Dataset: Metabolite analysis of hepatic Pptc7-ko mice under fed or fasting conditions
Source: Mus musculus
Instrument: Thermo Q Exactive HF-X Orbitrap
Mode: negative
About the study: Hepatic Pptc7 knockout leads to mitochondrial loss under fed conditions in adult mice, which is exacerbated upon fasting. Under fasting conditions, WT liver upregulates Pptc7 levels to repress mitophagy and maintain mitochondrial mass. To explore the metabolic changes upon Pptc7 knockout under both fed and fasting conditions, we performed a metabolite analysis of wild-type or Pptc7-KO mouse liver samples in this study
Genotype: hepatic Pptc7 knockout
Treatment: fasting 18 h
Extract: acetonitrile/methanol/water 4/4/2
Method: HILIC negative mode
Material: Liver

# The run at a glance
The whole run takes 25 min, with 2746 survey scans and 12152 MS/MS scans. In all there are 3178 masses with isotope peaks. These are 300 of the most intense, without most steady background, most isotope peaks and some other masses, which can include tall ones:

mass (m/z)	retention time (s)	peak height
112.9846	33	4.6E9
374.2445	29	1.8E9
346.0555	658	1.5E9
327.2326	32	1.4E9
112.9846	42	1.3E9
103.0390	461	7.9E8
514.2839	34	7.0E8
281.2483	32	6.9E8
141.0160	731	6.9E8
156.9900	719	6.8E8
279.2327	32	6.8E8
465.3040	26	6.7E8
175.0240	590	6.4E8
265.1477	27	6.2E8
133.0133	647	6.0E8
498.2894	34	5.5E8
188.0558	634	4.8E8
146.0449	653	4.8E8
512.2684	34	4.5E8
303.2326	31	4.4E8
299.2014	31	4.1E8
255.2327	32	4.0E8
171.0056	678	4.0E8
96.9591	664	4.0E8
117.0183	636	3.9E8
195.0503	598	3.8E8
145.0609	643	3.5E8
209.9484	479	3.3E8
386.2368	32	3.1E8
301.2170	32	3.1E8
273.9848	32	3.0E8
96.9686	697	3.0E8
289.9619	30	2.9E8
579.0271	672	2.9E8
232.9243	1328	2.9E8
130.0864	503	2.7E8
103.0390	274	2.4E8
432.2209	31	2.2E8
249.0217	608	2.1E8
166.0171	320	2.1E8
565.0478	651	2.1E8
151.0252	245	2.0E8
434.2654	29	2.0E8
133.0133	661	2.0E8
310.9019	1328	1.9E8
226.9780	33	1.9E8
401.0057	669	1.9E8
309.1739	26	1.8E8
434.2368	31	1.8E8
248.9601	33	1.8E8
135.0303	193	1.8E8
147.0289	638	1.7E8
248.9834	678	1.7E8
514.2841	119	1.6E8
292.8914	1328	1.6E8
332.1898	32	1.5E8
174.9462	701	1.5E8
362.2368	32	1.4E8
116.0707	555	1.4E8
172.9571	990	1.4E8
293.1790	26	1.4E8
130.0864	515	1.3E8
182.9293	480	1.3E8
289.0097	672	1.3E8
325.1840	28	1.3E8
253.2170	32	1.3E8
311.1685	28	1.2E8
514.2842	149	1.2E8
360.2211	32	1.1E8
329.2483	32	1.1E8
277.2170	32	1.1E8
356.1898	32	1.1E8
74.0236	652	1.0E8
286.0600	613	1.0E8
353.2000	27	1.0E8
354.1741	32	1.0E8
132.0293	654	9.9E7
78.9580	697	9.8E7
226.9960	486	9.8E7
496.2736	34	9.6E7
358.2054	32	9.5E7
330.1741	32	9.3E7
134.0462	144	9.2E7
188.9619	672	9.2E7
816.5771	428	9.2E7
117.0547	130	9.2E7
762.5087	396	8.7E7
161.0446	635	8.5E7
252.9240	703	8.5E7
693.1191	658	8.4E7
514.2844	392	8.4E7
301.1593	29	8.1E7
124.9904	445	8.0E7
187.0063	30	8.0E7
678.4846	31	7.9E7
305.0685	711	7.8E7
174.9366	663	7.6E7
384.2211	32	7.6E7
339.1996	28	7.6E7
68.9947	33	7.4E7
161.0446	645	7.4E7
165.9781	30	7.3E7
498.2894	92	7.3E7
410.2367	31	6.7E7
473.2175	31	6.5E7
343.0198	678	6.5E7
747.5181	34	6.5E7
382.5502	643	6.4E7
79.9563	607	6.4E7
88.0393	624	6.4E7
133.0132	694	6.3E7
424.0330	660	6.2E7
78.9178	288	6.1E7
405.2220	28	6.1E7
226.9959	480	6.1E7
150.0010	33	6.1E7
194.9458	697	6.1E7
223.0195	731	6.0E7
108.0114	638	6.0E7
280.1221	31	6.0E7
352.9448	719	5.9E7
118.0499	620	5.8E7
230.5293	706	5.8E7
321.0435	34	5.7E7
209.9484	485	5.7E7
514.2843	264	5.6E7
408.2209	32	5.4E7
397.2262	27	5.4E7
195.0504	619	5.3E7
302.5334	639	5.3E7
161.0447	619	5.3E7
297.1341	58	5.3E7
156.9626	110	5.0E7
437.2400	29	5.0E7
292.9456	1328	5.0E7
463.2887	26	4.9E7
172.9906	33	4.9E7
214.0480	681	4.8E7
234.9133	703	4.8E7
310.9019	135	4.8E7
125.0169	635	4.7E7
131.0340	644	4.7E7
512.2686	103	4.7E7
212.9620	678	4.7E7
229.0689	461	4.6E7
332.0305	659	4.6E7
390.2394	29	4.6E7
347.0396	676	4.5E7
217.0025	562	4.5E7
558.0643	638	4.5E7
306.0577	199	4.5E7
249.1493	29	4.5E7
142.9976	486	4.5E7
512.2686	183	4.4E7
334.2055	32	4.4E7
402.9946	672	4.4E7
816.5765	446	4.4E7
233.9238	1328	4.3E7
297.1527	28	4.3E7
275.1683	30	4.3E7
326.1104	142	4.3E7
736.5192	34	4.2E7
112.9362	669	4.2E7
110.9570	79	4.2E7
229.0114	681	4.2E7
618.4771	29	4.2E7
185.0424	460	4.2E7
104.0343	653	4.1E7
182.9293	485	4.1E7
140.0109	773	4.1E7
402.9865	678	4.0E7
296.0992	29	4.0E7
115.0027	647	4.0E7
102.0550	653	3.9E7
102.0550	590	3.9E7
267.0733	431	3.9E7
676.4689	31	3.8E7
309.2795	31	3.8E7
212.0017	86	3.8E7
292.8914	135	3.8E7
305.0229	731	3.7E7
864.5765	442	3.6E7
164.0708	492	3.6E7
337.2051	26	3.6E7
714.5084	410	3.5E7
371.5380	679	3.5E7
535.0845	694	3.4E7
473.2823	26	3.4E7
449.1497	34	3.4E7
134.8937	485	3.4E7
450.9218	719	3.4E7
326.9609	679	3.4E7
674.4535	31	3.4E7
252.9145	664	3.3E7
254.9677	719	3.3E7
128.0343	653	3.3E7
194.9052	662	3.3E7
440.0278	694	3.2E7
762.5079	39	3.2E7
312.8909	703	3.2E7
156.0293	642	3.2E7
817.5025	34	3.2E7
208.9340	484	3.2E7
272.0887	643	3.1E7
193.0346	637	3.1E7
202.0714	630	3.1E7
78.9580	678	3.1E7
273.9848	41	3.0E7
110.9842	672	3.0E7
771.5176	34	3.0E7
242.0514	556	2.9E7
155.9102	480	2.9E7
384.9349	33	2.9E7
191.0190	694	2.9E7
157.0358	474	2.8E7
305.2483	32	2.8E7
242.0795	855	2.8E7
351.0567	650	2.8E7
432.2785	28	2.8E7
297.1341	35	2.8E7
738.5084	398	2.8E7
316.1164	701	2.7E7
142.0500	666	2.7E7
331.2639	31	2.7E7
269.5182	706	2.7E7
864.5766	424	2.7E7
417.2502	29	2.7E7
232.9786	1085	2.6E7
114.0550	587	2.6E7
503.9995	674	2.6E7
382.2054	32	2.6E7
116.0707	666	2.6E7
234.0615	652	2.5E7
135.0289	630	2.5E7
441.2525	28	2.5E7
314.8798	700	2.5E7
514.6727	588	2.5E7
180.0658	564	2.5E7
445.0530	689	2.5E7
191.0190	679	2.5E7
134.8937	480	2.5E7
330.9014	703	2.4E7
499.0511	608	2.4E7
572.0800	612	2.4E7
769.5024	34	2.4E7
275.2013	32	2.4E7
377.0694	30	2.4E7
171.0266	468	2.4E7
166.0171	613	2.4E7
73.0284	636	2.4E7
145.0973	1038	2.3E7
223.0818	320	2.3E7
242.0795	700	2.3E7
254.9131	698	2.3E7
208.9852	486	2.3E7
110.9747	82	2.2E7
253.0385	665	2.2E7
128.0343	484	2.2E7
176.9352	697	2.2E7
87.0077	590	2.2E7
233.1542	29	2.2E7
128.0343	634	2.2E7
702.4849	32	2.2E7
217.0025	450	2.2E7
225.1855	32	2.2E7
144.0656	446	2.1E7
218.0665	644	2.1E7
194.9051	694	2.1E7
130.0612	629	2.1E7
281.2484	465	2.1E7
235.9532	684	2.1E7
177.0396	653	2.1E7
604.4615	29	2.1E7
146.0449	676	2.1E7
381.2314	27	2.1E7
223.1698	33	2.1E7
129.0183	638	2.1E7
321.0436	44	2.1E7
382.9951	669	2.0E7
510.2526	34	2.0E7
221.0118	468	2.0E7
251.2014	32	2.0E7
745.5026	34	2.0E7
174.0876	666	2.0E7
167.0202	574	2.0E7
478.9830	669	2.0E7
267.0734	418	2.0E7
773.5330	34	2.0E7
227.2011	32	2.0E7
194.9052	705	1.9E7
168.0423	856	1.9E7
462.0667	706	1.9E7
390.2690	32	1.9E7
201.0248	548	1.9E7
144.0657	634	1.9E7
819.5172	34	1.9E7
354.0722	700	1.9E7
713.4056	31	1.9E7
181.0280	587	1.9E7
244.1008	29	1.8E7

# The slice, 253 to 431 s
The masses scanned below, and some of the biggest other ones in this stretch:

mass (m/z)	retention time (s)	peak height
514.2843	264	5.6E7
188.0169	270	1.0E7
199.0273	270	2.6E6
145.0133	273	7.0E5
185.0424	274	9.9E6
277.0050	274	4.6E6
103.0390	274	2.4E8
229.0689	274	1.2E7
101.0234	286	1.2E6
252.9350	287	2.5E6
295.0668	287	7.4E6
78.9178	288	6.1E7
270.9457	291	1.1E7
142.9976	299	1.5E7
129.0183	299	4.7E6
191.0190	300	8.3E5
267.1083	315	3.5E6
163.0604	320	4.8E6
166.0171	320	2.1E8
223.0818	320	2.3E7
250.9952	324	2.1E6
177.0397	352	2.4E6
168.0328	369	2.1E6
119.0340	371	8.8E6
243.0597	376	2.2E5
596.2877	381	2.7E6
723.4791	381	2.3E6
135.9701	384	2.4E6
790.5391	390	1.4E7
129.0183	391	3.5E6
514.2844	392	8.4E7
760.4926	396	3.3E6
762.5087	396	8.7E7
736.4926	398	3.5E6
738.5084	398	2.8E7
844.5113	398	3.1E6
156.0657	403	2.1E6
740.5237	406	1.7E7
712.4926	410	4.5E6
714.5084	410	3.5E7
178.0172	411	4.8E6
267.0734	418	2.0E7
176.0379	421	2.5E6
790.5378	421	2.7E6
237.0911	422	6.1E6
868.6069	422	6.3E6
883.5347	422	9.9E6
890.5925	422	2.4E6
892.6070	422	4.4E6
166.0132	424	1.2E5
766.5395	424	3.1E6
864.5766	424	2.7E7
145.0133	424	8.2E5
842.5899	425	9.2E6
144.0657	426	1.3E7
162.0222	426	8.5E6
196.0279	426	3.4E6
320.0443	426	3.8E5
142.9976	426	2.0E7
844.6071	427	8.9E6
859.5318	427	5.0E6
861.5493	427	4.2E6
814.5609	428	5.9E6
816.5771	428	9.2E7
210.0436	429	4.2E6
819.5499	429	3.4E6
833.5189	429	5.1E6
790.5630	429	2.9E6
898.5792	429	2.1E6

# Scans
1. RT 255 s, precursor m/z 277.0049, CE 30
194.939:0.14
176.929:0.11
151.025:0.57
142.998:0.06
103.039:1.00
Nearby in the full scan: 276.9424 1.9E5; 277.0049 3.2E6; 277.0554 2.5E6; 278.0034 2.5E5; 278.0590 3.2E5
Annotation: Candidate ion formulas, none certain: C6H13O8S2-, score 0.22. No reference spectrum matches.

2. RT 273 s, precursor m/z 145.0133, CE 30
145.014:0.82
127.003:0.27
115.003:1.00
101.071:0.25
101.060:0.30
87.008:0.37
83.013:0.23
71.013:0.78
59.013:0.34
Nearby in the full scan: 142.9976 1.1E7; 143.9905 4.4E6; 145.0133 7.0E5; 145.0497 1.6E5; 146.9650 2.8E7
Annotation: Ion formula C5H5O5-; adduct and structure open.
Peaks: 145.014 C5H5O5- (precursor); 127.003 C5H3O4- (H2O lost); 115.003 C4H3O4- (CH2O lost); 87.008 C3H3O3- (C2H2O2 lost); 83.013 C4H3O2- (CH2O3 lost); 71.013 C3H3O2- (C2H2O3 lost); 59.013 C2H3O2- (C3H2O3 lost)

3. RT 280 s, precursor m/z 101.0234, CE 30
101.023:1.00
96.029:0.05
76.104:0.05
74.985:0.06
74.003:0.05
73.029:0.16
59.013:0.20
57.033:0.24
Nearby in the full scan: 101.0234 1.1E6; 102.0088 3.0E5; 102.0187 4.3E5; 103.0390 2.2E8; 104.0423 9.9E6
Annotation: Ion formula C4H5O3-; adduct and structure open.
Peaks: 101.023 C4H5O3- (precursor); 73.029 C3H5O2- (CO lost); 59.013 C2H3O2- (C2H2O lost); 57.033 C3H5O- (CO2 lost)

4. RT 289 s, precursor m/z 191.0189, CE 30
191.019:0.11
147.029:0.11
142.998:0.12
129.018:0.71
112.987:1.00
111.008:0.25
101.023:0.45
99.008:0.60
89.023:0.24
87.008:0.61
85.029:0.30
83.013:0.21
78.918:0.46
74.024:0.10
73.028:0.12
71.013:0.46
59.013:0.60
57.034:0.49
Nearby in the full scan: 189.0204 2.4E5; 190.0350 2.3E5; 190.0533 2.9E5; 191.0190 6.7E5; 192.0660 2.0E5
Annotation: Ion formula C6H7O7-; adduct and structure open.
Peaks: 191.019 C6H7O7- (precursor); 147.029 C5H7O5- (CO2 lost); 142.998 C5H3O5- (CH4O2 lost); 129.018 C5H5O4- (CH2O3 lost); 112.987 C4HO4- (C2H6O3 lost); 111.008 C5H3O3- (CH4O4 lost); 101.023 C4H5O3- (C2H2O4 lost); 99.008 C4H3O3- (C2H4O4 lost); 89.023 C3H5O3-; 87.008 C3H3O3-; 85.029 C4H5O2-; 83.013 C4H3O2-; 73.028 C3H5O2-; 71.013 C3H3O2-; 59.013 C2H3O2-; 57.034 C3H5O-

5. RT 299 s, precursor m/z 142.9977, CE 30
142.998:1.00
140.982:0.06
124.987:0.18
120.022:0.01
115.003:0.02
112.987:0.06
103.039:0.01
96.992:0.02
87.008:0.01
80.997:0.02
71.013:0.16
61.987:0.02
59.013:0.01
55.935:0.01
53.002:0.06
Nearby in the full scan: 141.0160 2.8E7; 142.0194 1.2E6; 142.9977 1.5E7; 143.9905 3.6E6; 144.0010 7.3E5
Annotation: Ion formula C5H3O5-; adduct and structure open.
Peaks: 142.998 C5H3O5- (precursor); 115.003 C4H3O4- (CO lost); 112.987 C4HO4- (CH2O lost); 96.992 C4HO3- (CH2O2 lost); 87.008 C3H3O3- (C2O2 lost); 80.997 C4HO2- (CH2O3 lost); 71.013 C3H3O2- (C2O3 lost); 59.013 C2H3O2- (C3O3 lost); 53.002 C3HO- (C2H2O4 lost)

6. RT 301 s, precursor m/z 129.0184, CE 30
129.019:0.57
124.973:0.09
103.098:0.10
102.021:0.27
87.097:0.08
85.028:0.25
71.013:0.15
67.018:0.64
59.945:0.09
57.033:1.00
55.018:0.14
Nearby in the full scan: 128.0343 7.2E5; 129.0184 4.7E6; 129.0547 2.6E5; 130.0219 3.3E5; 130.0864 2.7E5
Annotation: Ion formula C5H5O4-; adduct and structure open.
Peaks: 129.019 C5H5O4- (precursor); 85.028 C4H5O2- (CO2 lost); 71.013 C3H3O2- (C2H2O2 lost); 67.018 C4H3O- (CH2O3 lost); 57.033 C3H5O- (C2O3 lost); 55.018 C3H3O- (C2H2O3 lost)

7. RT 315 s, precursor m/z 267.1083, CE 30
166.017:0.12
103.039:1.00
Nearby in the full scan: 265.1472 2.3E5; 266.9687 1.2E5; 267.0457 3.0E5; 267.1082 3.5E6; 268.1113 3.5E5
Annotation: Ion formula C10H19O8-; adduct and structure open.
Possible structures for C10H20O8 [M-H]- (probability): CCC(O)C(=O)OCC(O)C(O)C(O)C(O)CO (in silico), p=0.14; CC(C)(O)C(=O)OCC(O)C(O)C(O)C(O)CO (in silico), p=0.04; CC(O)CC(=O)OCC(O)C(O)C(O)C(O)CO, p=0.03; something else, p=0.79
Peaks: 103.039 C4H7O3-

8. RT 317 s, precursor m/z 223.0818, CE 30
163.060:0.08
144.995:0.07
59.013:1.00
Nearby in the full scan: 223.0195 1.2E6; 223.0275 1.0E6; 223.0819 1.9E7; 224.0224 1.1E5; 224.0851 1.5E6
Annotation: Ion formula C8H15O7-; adduct and structure open.
Possible structures for C6H12O5 [M+CH3COO]- (probability): Rhamnose, CC1OC(O)C(O)C(O)C1O, p=0.49; 1,5-anhydro-glucitol, OCC1OCC(O)C(O)C1O, p=0.08; something else, p=0.43
Peaks: 163.060 C6H11O5- (C2H4O2 lost); 59.013 C2H3O2-

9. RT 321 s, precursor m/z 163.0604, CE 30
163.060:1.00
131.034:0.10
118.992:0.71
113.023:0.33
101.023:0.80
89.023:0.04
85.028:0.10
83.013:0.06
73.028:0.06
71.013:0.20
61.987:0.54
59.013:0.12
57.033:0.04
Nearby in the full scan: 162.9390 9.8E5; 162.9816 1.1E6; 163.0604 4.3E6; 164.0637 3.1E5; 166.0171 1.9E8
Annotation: Ion formula C6H11O5-; adduct and structure open. Class: Organooxygen compounds.
Peaks: 163.060 C6H11O5- (precursor); 131.034 C5H7O4- (CH4O lost); 113.023 C5H5O3-; 101.023 C4H5O3- (C2H6O2 lost); 89.023 C3H5O3- (C3H6O2 lost); 85.028 C4H5O2- (C2H6O3 lost); 83.013 C4H3O2-; 73.028 C3H5O2- (C3H6O3 lost); 71.013 C3H3O2- (C3H8O3 lost); 59.013 C2H3O2-; 57.033 C3H5O-

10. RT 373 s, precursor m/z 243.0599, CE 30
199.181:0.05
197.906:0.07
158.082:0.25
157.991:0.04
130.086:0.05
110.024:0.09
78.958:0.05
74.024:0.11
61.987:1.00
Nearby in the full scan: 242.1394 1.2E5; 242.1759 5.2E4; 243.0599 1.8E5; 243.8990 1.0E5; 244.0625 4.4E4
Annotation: No confident formula. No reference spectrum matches.

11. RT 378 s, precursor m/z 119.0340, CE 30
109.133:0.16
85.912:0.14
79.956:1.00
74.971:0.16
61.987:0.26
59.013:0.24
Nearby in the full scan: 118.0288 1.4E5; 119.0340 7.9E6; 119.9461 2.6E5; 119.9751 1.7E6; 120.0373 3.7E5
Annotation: Precursor loses C2H4O2 to 59.013. No confident formula. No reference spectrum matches.

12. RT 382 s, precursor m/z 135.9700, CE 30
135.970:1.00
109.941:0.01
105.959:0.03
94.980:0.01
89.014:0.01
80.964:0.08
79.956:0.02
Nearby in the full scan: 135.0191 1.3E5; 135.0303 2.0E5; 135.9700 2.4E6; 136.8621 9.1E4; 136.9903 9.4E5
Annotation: Likely formula C2H3NO4S ([M-H]-, ion C2H2NO4S-).
Possible structures for C2H3NO4S [M-H]- (probability): isocyanatomethanesulfonic acid, O=C=NCS(=O)(=O)O, p=0.19; O=C1COS(=O)(=O)N1 (in silico), p=0.05; something else, p=0.76
Peaks: 135.970 C2H2NO4S- (precursor); 105.959 CNO3S- (CH2O lost); 80.964 HO3S- (C2HNO lost)

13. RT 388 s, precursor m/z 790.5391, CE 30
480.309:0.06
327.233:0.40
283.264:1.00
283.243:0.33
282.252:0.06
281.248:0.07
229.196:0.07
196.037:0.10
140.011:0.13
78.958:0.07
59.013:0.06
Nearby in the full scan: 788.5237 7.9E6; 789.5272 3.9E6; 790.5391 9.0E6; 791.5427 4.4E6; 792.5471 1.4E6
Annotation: PE 18:0_22:6, C45H78NO8P, [M-H]-; phosphatidylethanolamine by its class-specific fragments.
Peaks: 480.309 C30H42NO4-; 281.248 C18H33O2-; 229.196 C17H25-; 196.037 C5H11NO5P-; 140.011 C2H7NO4P-; 78.958 O3P-; 59.013 C2H3O2-

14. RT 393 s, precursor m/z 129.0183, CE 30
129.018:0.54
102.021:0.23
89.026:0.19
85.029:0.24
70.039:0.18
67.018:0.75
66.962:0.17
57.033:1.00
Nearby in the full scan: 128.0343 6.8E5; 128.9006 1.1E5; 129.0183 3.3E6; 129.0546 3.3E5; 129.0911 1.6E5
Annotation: Ion formula C5H5O4-; adduct and structure open.
Peaks: 129.018 C5H5O4- (precursor); 85.029 C4H5O2- (CO2 lost); 67.018 C4H3O- (CH2O3 lost); 57.033 C3H5O- (C2O3 lost)

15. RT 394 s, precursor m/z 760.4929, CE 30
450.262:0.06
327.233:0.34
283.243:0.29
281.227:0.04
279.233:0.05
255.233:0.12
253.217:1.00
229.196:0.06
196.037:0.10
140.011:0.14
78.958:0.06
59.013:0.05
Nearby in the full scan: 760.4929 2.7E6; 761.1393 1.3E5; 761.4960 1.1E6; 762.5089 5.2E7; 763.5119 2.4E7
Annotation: phosphatidylethanolamine; PE 16:1_22:6; C43H72NO8P; [M-H]-.
Peaks: 196.037 C5H11NO5P-; 140.011 C2H7NO4P-; 78.958 O3P-; 59.013 C2H3O2-

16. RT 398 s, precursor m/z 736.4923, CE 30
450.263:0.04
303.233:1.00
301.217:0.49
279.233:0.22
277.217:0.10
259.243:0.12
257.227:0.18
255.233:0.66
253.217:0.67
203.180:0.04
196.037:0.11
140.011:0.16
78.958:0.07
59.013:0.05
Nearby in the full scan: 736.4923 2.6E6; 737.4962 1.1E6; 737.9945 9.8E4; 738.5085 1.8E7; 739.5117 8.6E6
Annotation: Fragments are those of a phosphatidylethanolamine. Mass fits PE 36:5, C41H72NO8P, as [M-H]-.
Peaks: 203.180 C15H23-; 196.037 C5H11NO5P-; 140.011 C2H7NO4P-; 78.958 O3P-; 59.013 C2H3O2-

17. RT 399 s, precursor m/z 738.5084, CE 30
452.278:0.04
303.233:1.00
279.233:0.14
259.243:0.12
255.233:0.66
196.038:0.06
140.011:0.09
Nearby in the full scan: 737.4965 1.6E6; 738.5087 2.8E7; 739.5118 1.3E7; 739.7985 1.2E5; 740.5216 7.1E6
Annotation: Fragments are those of a phosphatidylethanolamine. Mass fits PE 16:0_20:4, C41H74NO8P, as [M-H]-. Chain lengths come from the fragments; sn-positions and double-bond positions are open.
Peaks: 196.038 C5H11NO5P-; 140.011 C2H7NO4P-

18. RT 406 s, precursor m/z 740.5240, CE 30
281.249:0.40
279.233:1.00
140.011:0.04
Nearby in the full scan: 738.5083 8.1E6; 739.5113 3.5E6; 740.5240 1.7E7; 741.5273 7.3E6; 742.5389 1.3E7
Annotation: PE 18:1_18:2, C41H76NO8P, [M-H]-; phosphatidylethanolamine by its class-specific fragments.
Peaks: 140.011 C2H7NO4P-

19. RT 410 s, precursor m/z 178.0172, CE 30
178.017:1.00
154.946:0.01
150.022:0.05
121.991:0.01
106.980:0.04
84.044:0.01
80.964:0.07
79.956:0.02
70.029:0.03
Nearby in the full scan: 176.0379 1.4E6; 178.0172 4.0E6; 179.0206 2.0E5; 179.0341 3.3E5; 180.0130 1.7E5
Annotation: Likely formula C5H9NO4S ([M-H]-, ion C5H8NO4S-). Class: Organic sulfonic acids and derivatives.
Possible structures for C5H9NO4S [M-H]- (probability): O=CC=CNCCS(=O)(=O)O (in silico), p=0.16; 2-(prop-2-enoylamino)ethanesulfonic acid, C=CC(=O)NCCS(=O)(=O)O, p=0.06; C=CN(C=O)CCS(=O)(=O)O (in silico), p=0.04; something else, p=0.74
Peaks: 178.017 C5H8NO4S- (precursor); 150.022 C4H8NO3S- (CO lost); 121.991 C2H4NO3S- (C3H4O lost); 106.980 C2H3O3S- (C3H5NO lost); 84.044 C4H6NO- (CH2O3S lost); 80.964 HO3S- (C5H7NO lost); 70.029 C3H4NO-

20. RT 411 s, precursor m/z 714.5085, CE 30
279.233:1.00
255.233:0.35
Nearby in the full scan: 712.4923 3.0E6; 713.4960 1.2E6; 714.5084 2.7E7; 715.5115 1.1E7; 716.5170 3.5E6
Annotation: Level 3: PE 16:0_18:2 | C39H74NO8P | [M-H]-.

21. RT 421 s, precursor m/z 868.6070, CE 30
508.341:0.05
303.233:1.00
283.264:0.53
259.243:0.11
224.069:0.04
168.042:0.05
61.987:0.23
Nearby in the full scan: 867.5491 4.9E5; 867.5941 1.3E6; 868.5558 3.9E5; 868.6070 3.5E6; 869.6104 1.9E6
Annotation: Ion formula C48H87NO10P-; adduct and structure open. Class: Glycerophospholipids.
Peaks: 168.042 C4H11NO4P-

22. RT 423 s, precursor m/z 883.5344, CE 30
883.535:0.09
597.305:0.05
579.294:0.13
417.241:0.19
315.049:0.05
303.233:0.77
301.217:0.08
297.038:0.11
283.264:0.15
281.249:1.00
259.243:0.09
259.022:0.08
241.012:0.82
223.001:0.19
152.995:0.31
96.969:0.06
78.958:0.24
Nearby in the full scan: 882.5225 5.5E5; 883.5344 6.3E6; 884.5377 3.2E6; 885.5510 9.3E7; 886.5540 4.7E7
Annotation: The fragments point to phosphatidylinositol: PI 18:1_20:4, C47H81O13P, [M-H]-. Double-bond positions are not determined.
Peaks: 883.535 C47H80O13P- (precursor); 417.241 C28H33O3-; 315.049 C16H11O7-; 297.038 C16H9O6-; 259.022 C13H7O6-; 152.995 C3H6O5P-; 96.969 H2O4P-; 78.958 O3P-

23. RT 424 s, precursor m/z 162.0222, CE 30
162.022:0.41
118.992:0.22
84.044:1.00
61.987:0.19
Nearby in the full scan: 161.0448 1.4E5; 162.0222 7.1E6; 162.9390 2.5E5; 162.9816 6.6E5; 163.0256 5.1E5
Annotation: Ion formula C5H8NO3S-; adduct and structure open.
Peaks: 162.022 C5H8NO3S- (precursor); 84.044 C4H6NO- (CH2O2S lost)

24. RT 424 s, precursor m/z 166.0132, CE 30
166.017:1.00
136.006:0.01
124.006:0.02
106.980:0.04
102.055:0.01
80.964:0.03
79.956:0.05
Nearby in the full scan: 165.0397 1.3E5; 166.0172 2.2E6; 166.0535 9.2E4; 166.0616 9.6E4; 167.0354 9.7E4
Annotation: Reads as inorganic or metal-containing ion. The spectrum may be mixed.

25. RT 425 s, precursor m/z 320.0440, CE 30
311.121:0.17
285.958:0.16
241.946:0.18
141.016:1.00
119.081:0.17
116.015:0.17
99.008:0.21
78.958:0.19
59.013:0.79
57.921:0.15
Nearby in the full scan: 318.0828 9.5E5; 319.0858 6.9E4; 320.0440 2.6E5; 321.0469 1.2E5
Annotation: No confident formula. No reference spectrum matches.

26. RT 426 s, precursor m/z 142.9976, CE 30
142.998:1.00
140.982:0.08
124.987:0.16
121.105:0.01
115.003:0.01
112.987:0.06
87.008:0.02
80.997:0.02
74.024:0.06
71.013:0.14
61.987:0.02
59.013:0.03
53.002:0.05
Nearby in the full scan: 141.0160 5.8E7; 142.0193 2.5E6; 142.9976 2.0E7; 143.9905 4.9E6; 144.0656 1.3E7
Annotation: Ion formula C5H3O5-; adduct and structure open.
Peaks: 142.998 C5H3O5- (precursor); 115.003 C4H3O4- (CO lost); 112.987 C4HO4- (CH2O lost); 87.008 C3H3O3- (C2O2 lost); 80.997 C4HO2- (CH2O3 lost); 71.013 C3H3O2- (C2O3 lost); 59.013 C2H3O2- (C3O3 lost); 53.002 C3HO- (C2H2O4 lost)

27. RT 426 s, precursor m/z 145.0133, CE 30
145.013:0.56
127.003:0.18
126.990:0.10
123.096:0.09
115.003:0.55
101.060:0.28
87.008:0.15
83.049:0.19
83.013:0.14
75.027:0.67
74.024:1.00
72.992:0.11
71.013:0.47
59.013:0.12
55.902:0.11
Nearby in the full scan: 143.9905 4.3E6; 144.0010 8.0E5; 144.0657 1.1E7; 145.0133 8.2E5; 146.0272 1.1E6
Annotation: Precursor loses CH2O to 115.003, C2H2O3 to 71.013. No confident formula. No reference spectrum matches. The spectrum may be mixed.

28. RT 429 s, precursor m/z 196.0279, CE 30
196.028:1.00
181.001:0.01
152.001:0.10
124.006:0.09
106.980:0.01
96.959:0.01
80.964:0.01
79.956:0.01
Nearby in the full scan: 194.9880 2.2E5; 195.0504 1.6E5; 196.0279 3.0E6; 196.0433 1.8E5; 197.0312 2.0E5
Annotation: Likely formula C5H11NO5S ([M-H]-, ion C5H10NO5S-). Class: Organic sulfonic acids and derivatives.
Possible structures for C5H11NO5S [M-H]- (probability): 2-(2-hydroxypropanoylamino)ethanesulfonic acid, CC(O)C(=O)NCCS(=O)(=O)O (in silico), p=0.23; something else, p=0.77
Peaks: 196.028 C5H10NO5S- (precursor); 152.001 C3H6NO4S- (C2H4O lost); 124.006 C2H6NO3S- (C3H4O2 lost); 106.980 C2H3O3S- (C3H7NO2 lost); 96.959 HO4S- (C5H9NO lost); 80.964 HO3S-

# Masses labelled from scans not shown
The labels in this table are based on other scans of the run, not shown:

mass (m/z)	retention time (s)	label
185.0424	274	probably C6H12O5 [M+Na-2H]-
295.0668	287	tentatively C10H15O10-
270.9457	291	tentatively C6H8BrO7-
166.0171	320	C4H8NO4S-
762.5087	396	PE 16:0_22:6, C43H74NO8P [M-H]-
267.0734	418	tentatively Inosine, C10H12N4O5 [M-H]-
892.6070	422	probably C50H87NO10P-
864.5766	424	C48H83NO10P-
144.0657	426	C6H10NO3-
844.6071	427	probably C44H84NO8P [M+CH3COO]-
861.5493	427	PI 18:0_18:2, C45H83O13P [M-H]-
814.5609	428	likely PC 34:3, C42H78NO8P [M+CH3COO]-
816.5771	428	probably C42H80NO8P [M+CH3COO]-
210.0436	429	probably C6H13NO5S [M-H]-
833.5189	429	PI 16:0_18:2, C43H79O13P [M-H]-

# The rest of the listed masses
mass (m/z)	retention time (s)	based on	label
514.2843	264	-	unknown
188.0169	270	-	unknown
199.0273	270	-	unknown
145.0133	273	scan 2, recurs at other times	C5H5O5- (perhaps background, or a peak's tail)
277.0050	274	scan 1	unknown
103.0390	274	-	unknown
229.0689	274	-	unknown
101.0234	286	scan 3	C4H5O3-
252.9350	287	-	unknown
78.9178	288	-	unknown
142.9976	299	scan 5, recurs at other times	C5H3O5- (perhaps background, or a peak's tail)
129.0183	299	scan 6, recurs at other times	C5H5O4- (perhaps background, or a peak's tail)
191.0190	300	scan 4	C6H7O7-
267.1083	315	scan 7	C10H19O8-
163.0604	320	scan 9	C6H11O5-
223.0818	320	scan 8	C8H15O7-
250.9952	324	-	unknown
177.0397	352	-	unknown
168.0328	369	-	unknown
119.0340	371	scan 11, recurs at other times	unknown (perhaps background, or a peak's tail)
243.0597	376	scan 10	unknown
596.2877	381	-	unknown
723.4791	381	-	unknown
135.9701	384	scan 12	probably C2H3NO4S [M-H]-
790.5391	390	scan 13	PE 18:0_22:6, C45H78NO8P [M-H]-
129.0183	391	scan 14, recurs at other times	C5H5O4- (perhaps background, or a peak's tail)
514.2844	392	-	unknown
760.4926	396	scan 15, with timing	PE 16:1_22:6, C43H72NO8P [M-H]-, though it may just be [M+Na-2H]- of the molecule that gives 738.5084 (PE 16:0_20:4)
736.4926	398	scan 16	PE 36:5, C41H72NO8P [M-H]-
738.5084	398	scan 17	PE 16:0_20:4, C41H74NO8P [M-H]-
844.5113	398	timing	probably [M-H+CH3COONa]- of the molecule that gives 762.5087 (PE 16:0_22:6)
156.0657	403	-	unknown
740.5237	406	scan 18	PE 18:1_18:2, C41H76NO8P [M-H]-
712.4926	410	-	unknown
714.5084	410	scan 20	PE 16:0_18:2, C39H74NO8P [M-H]-
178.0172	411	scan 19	probably C5H9NO4S [M-H]-
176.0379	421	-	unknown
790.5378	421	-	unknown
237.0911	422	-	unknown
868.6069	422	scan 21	C48H87NO10P-
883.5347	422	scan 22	PI 18:1_20:4, C47H81O13P [M-H]-
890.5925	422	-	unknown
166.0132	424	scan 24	probably an inorganic or metal-containing ion
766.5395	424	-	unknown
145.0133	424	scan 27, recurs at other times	unknown (perhaps background, or a peak's tail)
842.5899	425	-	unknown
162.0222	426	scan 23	C5H8NO3S-
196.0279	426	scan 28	probably C5H11NO5S [M-H]-
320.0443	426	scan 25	unknown
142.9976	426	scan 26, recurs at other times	C5H3O5- (perhaps background, or a peak's tail)
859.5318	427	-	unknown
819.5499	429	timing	probably [M+NO3]- of the molecule that gives 816.5771 (C42H80NO8P)
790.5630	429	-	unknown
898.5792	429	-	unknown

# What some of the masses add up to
- At 396 s, 2 masses probably come from one molecule, PE 16:0_22:6 (C43H74NO8P): 762.5087 [M-H]- and 844.5113 [M-H+CH3COONa]-.
- At 428 s, 2 masses probably come from one molecule, C42H80NO8P: 816.5771 [M+CH3COO]- and 819.5499 [M+NO3]-.